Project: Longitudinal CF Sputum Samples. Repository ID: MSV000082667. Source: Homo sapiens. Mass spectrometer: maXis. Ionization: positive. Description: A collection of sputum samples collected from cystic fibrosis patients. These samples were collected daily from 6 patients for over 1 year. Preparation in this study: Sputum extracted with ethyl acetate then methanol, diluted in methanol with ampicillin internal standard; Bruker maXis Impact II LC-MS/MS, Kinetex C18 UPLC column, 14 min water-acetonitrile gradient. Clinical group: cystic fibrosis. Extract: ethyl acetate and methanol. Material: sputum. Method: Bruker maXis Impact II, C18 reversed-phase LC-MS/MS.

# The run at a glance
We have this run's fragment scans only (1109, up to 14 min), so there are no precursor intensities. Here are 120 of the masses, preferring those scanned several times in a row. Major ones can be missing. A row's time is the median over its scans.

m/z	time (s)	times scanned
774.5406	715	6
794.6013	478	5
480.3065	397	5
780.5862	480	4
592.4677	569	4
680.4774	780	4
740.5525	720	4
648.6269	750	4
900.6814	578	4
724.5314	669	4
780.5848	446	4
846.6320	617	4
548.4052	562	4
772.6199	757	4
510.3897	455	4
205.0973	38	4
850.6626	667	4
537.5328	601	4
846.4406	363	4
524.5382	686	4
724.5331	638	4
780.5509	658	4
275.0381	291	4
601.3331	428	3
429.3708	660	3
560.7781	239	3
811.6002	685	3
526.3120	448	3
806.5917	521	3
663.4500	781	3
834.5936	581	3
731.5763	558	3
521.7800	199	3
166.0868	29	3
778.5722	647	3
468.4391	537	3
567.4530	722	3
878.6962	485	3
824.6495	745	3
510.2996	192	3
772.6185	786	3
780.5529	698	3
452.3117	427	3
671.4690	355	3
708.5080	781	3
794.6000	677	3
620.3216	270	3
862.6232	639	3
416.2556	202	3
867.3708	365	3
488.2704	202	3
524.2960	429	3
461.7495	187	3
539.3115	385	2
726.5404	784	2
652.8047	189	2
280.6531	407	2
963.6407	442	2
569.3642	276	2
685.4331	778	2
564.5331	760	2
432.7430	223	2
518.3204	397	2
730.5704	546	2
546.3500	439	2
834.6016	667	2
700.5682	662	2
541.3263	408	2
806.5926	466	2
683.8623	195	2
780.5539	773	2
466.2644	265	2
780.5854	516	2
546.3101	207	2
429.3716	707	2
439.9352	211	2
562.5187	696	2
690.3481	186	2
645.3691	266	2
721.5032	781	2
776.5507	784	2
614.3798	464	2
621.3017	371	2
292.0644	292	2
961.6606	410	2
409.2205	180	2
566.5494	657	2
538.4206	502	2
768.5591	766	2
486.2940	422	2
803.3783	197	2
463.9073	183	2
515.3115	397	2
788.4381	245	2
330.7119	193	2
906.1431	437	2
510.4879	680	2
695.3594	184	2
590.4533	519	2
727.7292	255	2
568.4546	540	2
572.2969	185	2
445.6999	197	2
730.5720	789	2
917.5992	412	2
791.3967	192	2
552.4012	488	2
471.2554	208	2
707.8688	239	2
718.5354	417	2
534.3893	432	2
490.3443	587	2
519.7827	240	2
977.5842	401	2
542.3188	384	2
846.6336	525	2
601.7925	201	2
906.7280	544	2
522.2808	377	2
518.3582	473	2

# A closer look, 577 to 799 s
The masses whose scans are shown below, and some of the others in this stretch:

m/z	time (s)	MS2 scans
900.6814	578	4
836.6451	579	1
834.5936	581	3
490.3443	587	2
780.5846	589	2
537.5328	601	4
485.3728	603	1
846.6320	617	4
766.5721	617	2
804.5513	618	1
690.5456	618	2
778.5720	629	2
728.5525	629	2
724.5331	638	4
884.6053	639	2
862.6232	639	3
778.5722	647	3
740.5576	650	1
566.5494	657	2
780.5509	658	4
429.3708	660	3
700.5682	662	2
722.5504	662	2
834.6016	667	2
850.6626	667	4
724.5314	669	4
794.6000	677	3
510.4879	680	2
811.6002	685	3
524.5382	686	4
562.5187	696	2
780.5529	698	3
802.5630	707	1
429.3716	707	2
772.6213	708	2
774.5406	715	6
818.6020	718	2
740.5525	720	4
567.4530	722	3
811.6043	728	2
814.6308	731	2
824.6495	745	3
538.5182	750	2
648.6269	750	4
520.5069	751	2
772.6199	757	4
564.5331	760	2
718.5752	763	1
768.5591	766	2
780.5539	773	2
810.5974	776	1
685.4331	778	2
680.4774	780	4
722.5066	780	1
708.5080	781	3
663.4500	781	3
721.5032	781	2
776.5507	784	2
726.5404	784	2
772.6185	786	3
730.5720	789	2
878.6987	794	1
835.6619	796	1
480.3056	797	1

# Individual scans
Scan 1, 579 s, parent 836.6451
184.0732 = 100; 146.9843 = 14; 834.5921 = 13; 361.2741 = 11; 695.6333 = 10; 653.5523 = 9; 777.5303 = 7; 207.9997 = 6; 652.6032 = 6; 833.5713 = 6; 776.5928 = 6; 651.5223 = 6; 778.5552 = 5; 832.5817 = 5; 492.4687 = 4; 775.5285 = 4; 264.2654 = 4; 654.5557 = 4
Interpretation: Tentative composition C49H91NO7P+. (p = 0.75).
Assigned peaks:
- 695.6333: C47H83O3+
- 652.6032: C44H78NO2+
- 361.2741: C23H37O3+
- 146.9843: C4H4O4P+

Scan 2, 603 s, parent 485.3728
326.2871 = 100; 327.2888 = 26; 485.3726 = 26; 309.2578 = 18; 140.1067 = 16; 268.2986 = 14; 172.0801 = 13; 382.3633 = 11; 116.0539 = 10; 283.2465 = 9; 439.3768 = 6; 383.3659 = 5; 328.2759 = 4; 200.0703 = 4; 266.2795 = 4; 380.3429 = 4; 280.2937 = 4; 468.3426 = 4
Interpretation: Likely formula C27H52N2O3S ([M+H]+, ion C27H53N2O3S+). (p = 0.91). Class: Carboxylic acids and derivatives.
Assigned peaks:
- 439.3768: C26H51N2OS+ (loss of CH2O2)
- 326.2871: C20H40NS+
- 283.2465: C18H35S+
- 172.0801: C8H14NOS+
- 140.1067: C8H14NO+
- 116.0539: C5H10NS+

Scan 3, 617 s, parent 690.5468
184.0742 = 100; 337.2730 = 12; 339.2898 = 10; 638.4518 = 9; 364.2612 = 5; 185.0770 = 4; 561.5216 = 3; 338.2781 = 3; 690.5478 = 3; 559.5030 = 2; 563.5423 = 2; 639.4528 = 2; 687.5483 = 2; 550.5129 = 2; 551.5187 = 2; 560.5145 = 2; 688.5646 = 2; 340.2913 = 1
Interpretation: Likely the lipid PC O-30:1 (C38H76NO7P, [M+H]+). A better scan would help confirm this. (p = 0.87).
Assigned peaks:
- 690.5478: precursor
- 364.2612: C18H39NO4P+
- 339.2898: C21H39O3+
- 337.2730: C21H37O3+

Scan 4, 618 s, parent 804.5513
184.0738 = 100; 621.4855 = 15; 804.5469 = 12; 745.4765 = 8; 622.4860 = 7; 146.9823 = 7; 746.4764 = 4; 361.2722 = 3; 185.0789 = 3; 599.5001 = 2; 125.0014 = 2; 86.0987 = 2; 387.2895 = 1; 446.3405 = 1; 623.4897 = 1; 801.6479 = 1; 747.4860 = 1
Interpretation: Lipid PC 38:7 (C46H78NO8P, [M+H]+); chains and positions are not fixed. (p = 0.94).
Assigned peaks:
- 746.4764: C42H69NO8P+ (loss of C4H10)

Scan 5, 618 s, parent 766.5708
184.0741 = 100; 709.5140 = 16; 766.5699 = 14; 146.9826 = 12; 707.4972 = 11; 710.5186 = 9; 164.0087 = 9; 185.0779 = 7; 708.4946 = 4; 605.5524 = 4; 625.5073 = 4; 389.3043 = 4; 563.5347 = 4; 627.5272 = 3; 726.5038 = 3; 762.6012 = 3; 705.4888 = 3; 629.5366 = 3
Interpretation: Tentative composition C42H82NNaO7P+. (p = 0.57). Class: Glycerophospholipids.
Assigned peaks:
- 766.5699: precursor
- 709.5140: C39H75NaO7P+ (loss of C3H7N)
- 708.4946: C38H72NNaO7P+ (loss of C4H10)
- 707.4972: C39H73NaO7P+ (loss of C3H9N)
- 164.0087: C2H8NNaO4P+
- 146.9826: C2H5NaO4P+

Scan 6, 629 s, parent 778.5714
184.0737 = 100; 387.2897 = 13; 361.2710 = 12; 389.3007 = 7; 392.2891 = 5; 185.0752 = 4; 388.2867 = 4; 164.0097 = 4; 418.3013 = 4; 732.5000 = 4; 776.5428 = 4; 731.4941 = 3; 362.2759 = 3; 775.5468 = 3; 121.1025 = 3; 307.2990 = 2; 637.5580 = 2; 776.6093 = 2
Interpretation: Composition C45H81NO7P+; not identified further. (p = 0.96). Class: Glycerophospholipids.
Assigned peaks:
- 388.2867: C24H38NO3+
- 387.2897: C25H39O3+

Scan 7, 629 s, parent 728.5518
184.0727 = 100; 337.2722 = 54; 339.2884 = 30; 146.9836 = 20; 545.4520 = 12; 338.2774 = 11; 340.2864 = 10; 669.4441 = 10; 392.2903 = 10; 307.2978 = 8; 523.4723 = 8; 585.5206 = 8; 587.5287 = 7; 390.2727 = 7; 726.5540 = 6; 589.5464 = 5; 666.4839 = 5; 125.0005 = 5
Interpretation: Composition C41H79NO7P+; not identified further. (p = 1.00). Class: Glycerophospholipids.
Assigned peaks:
- 666.4839: C38H69NO6P+
- 523.4723: C33H63O4+
- 340.2864: C20H38NO3+
- 339.2884: C21H39O3+
- 125.0005: C2H6O4P+

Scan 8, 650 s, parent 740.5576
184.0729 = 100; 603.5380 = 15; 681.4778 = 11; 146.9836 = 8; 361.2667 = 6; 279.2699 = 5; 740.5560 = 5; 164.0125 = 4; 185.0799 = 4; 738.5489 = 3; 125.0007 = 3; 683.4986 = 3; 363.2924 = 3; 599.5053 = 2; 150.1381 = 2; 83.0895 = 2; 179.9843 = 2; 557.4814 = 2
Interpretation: Composition C40H80NNaO7P+; not identified further. (p = 0.93). Class: Glycerophospholipids.
Assigned peaks:
- 279.2699: C19H35O+
- 146.9836: C2H5NaO4P+

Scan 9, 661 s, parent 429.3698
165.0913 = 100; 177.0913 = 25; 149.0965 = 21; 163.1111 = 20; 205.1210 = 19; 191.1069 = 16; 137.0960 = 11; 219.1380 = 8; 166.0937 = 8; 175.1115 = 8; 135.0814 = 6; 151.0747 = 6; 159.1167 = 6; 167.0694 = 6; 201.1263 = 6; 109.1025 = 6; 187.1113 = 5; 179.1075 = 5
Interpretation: Composition C29H49O2+; not identified further. (p = 0.98). Class: Prenol lipids.
Possible structures for C29H48O2 [M+H]+ (probability):
- Cc1c(C)c2c(c(C)c1O)CCC(C)(C=CCC(C)CCCC(C)CCCC(C)C)O2 0.26
- none of these 0.74
Assigned peaks:
- 219.1380: C14H19O2+
- 191.1069: C12H15O2+
- 187.1113: C13H15O+
- 179.1075: C11H15O2+
- 177.0913: C11H13O2+
- 175.1115: C12H15O+
- 165.0913: C10H13O2+
- 159.1167: C12H15+
- 149.0965: C10H13O+
- 137.0960: C9H13O+
- 135.0814: C9H11O+
- 109.1025: C8H13+

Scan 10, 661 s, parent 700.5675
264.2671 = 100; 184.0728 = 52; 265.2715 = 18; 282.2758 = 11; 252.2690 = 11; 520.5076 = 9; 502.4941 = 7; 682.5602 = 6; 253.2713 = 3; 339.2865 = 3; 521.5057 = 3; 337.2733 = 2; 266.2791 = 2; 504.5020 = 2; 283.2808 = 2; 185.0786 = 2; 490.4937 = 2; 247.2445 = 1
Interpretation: Lipid: HexCer 18:1;O2/16:0 (C40H77NO8, [M+H]+). Double-bond positions are not determined.
Assigned peaks:
- 682.5602: C40H76NO7+ (loss of H2O)
- 520.5076: C34H66NO2+
- 252.2690: C17H34N+

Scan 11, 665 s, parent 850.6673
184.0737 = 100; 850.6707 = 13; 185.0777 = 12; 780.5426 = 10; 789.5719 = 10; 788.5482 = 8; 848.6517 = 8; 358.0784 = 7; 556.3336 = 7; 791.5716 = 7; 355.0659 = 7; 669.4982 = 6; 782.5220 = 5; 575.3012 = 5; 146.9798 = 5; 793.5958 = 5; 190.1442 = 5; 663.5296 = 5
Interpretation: Lipid PC O-42:5 (C50H92NO7P, [M+H]+); chains and positions are not fixed. (p = 0.92).
Assigned peaks:
- 850.6707: precursor
- 190.1442: C9H20NO3+

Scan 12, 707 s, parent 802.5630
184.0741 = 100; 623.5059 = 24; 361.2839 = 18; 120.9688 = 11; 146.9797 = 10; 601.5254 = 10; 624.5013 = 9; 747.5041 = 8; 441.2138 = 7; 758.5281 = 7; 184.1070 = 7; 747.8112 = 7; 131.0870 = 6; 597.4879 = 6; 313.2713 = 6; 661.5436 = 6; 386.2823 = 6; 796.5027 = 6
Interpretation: Tentative composition C45H82NNaO7P+. This ion alone may not settle the call. (p = 0.73).
Assigned peaks:
- 131.0870: C10H11+
- 120.9688: C2H2O4P+

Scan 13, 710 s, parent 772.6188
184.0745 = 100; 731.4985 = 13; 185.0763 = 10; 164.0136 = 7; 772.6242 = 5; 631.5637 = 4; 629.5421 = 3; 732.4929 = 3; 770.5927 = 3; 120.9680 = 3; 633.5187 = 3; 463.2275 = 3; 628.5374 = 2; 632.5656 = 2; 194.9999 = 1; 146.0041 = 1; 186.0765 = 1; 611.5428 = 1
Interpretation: [M+H]+ of PC O-36:2, C44H86NO7P (rule-based lipid annotation).

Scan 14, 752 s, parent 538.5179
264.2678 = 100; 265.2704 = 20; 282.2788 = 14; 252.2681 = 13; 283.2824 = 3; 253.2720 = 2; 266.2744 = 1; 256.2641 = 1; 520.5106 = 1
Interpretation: Lipid: Cer 18:1;O2/16:0 (C34H67NO3, [M+H]+).
Assigned peaks:
- 282.2788: C18H36NO+
- 264.2678: C18H34N+
- 252.2681: C17H34N+

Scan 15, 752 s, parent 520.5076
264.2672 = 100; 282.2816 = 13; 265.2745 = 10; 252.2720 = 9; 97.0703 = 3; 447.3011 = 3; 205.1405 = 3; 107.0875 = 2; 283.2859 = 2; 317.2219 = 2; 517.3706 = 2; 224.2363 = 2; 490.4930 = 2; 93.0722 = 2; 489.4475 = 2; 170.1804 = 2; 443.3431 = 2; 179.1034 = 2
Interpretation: ceramide; Cer 18:1;O2/16:0; C34H67NO3; [M+H-H2O]+.
Assigned peaks:
- 282.2816: C18H36NO+

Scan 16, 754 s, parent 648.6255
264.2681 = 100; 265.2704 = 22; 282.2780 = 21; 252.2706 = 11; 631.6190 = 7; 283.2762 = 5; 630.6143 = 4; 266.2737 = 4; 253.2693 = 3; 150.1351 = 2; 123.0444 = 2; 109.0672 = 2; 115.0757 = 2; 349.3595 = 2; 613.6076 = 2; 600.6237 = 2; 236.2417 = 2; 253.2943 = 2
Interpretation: Level 3: Cer 18:1;O2/24:1 | C42H81NO3 | [M+H]+. Double-bond positions are not determined.
Assigned peaks:
- 264.2681: C18H34N+
- 252.2706: C17H34N+

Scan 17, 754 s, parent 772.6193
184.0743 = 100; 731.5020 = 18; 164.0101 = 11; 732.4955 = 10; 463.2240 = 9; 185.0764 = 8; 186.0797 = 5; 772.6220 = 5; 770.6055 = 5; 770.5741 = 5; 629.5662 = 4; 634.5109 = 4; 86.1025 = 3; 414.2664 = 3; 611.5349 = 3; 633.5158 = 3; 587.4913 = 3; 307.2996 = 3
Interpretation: ether phosphatidylcholine; PC O-36:2; C44H86NO7P; [M+H]+. Sum composition; the individual chains are not resolved.

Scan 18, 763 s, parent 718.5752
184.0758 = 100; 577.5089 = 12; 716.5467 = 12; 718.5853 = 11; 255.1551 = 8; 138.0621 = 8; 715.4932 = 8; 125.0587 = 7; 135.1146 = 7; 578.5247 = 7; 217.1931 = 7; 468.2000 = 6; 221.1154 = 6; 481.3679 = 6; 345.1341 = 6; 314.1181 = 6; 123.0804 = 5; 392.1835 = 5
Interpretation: Level 3: PC O-32:1 | C40H80NO7P | [M+H]+. Only the total of carbons and double bonds is known.
Assigned peaks:
- 718.5853: precursor
- 481.3679: C25H54O6P+
- 123.0804: C8H11O+

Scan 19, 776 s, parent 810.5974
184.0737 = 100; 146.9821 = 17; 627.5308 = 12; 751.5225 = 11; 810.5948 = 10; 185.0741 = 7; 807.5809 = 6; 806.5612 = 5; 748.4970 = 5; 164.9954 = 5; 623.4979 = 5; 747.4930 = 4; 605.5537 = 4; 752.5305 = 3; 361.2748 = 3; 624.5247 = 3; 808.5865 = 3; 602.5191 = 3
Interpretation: Composition C44H86NNaO8P+; not identified further. (p = 0.95). Class: Glycerophospholipids.
Assigned peaks:
- 810.5948: precursor
- 146.9821: C2H5NaO4P+

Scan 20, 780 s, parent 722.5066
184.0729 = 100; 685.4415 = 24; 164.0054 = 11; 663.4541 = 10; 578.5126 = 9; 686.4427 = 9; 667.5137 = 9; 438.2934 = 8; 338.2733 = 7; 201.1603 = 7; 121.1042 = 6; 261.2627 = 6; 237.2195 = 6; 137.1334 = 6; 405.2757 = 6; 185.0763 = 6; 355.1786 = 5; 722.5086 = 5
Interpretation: Tentative composition C41H73NO7P+. (p = 0.58). Class: Glycerophospholipids.
Assigned peaks:
- 722.5086: precursor
- 667.5137: C39H72O6P+ (loss of C2HNO)
- 405.2757: C21H42O5P+
- 137.1334: C10H17+

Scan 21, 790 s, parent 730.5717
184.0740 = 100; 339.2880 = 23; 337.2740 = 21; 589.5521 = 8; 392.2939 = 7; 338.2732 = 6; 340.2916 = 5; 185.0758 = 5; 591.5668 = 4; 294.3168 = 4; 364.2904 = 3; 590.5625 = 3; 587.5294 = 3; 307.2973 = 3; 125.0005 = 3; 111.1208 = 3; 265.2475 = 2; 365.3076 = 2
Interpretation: Composition C41H81NO7P+; not identified further. (p = 1.00).
Assigned peaks:
- 337.2740: C21H37O3+

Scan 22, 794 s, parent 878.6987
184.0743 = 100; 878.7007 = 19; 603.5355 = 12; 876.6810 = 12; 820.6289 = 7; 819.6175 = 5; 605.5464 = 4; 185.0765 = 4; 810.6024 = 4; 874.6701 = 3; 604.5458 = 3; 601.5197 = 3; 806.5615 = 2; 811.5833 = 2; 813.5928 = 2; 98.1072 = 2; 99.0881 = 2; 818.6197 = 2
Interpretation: ether phosphatidylcholine; PC O-44:5; C52H96NO7P; [M+H]+.
Assigned peaks:
- 878.7007: precursor
- 820.6289: C48H87NO7P+ (loss of C4H10)
- 603.5355: C39H71O4+

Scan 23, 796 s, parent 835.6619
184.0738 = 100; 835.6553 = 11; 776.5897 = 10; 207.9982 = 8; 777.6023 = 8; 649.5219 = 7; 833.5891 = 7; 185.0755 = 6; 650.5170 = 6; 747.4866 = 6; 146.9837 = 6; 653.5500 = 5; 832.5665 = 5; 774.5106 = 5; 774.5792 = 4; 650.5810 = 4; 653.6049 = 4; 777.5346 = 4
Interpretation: Composition C47H93N2NaO6P+; not identified further. (p = 0.93). Class: Sphingolipids.
Assigned peaks:
- 207.9982: C3H8NNaO6P+

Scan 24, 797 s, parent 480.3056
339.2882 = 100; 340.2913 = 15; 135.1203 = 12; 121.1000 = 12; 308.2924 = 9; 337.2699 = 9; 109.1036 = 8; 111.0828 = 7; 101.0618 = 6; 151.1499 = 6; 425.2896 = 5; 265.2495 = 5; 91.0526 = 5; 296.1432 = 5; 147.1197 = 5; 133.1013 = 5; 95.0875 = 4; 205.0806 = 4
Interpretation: LPE 18:1, C23H46NO7P, [M+H]+; lysophosphatidylethanolamine by its class-specific fragments.
Assigned peaks:
- 151.1499: C11H19+
- 133.1013: C10H13+

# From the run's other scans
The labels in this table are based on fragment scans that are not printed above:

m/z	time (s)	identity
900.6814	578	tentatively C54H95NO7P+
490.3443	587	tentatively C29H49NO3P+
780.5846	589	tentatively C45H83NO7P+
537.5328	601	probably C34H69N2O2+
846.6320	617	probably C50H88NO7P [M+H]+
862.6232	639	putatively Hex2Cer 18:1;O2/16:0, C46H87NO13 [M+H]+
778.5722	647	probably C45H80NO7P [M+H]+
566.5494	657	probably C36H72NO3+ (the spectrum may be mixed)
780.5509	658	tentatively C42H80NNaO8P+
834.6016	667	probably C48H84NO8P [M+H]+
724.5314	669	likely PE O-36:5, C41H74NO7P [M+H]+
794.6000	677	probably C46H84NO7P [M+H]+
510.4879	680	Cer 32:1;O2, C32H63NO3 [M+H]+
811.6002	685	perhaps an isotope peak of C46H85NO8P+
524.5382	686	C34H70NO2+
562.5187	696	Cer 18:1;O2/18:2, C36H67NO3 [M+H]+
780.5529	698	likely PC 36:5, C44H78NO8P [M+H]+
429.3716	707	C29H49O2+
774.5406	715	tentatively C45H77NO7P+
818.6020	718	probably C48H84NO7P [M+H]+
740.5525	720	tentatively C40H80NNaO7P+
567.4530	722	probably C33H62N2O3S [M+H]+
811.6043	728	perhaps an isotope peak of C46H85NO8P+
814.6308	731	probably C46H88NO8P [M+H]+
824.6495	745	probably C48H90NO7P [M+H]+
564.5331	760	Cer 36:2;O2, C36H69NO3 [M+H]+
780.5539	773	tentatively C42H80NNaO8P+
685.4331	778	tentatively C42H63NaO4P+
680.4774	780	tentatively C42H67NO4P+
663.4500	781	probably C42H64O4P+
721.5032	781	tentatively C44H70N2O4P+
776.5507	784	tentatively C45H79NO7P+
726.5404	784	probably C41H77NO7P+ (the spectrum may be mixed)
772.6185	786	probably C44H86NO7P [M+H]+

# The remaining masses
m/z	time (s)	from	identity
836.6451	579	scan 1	tentatively C49H91NO7P+
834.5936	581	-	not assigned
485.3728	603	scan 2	probably C27H52N2O3S [M+H]+
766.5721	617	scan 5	tentatively C42H82NNaO7P+
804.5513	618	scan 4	PC 38:7, C46H78NO8P [M+H]+
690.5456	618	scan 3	likely PC O-30:1, C38H76NO7P [M+H]+
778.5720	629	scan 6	C45H81NO7P+
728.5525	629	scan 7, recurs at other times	C41H79NO7P+ (perhaps background, or a peak's tail)
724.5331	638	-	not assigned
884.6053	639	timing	probably [M+Na]+ of the molecule that gives 862.6232 (putatively Hex2Cer 18:1;O2/16:0)
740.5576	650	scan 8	C40H80NNaO7P+
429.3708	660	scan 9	C29H49O2+
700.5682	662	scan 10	HexCer 18:1;O2/16:0, C40H77NO8 [M+H]+
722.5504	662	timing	probably [M+Na]+ of the molecule that gives 700.5682 (HexCer 18:1;O2/16:0)
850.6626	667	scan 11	PC O-42:5, C50H92NO7P [M+H]+
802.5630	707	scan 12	tentatively C45H82NNaO7P+
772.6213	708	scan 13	PC O-36:2, C44H86NO7P [M+H]+
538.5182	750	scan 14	Cer 18:1;O2/16:0, C34H67NO3 [M+H]+
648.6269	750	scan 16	Cer 18:1;O2/24:1, C42H81NO3 [M+H]+
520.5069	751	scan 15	Cer 18:1;O2/16:0, C34H67NO3 [M+H-H2O]+
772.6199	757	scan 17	PC O-36:2, C44H86NO7P [M+H]+
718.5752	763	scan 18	PC O-32:1, C40H80NO7P [M+H]+
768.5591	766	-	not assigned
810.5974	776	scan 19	C44H86NNaO8P+
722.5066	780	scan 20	tentatively C41H73NO7P+
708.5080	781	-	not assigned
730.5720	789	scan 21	C41H81NO7P+
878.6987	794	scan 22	PC O-44:5, C52H96NO7P [M+H]+
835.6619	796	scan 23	C47H93N2NaO6P+
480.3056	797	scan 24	LPE 18:1, C23H46NO7P [M+H]+

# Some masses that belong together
- At 639 s, 2 masses probably come from one molecule, putatively Hex2Cer 18:1;O2/16:0 (C46H87NO13): 862.6232 [M+H]+ and 884.6053 [M+Na]+.
- At 662 s, 2 masses probably come from one molecule, HexCer 18:1;O2/16:0 (C40H77NO8): 700.5682 [M+H]+ and 722.5504 [M+Na]+.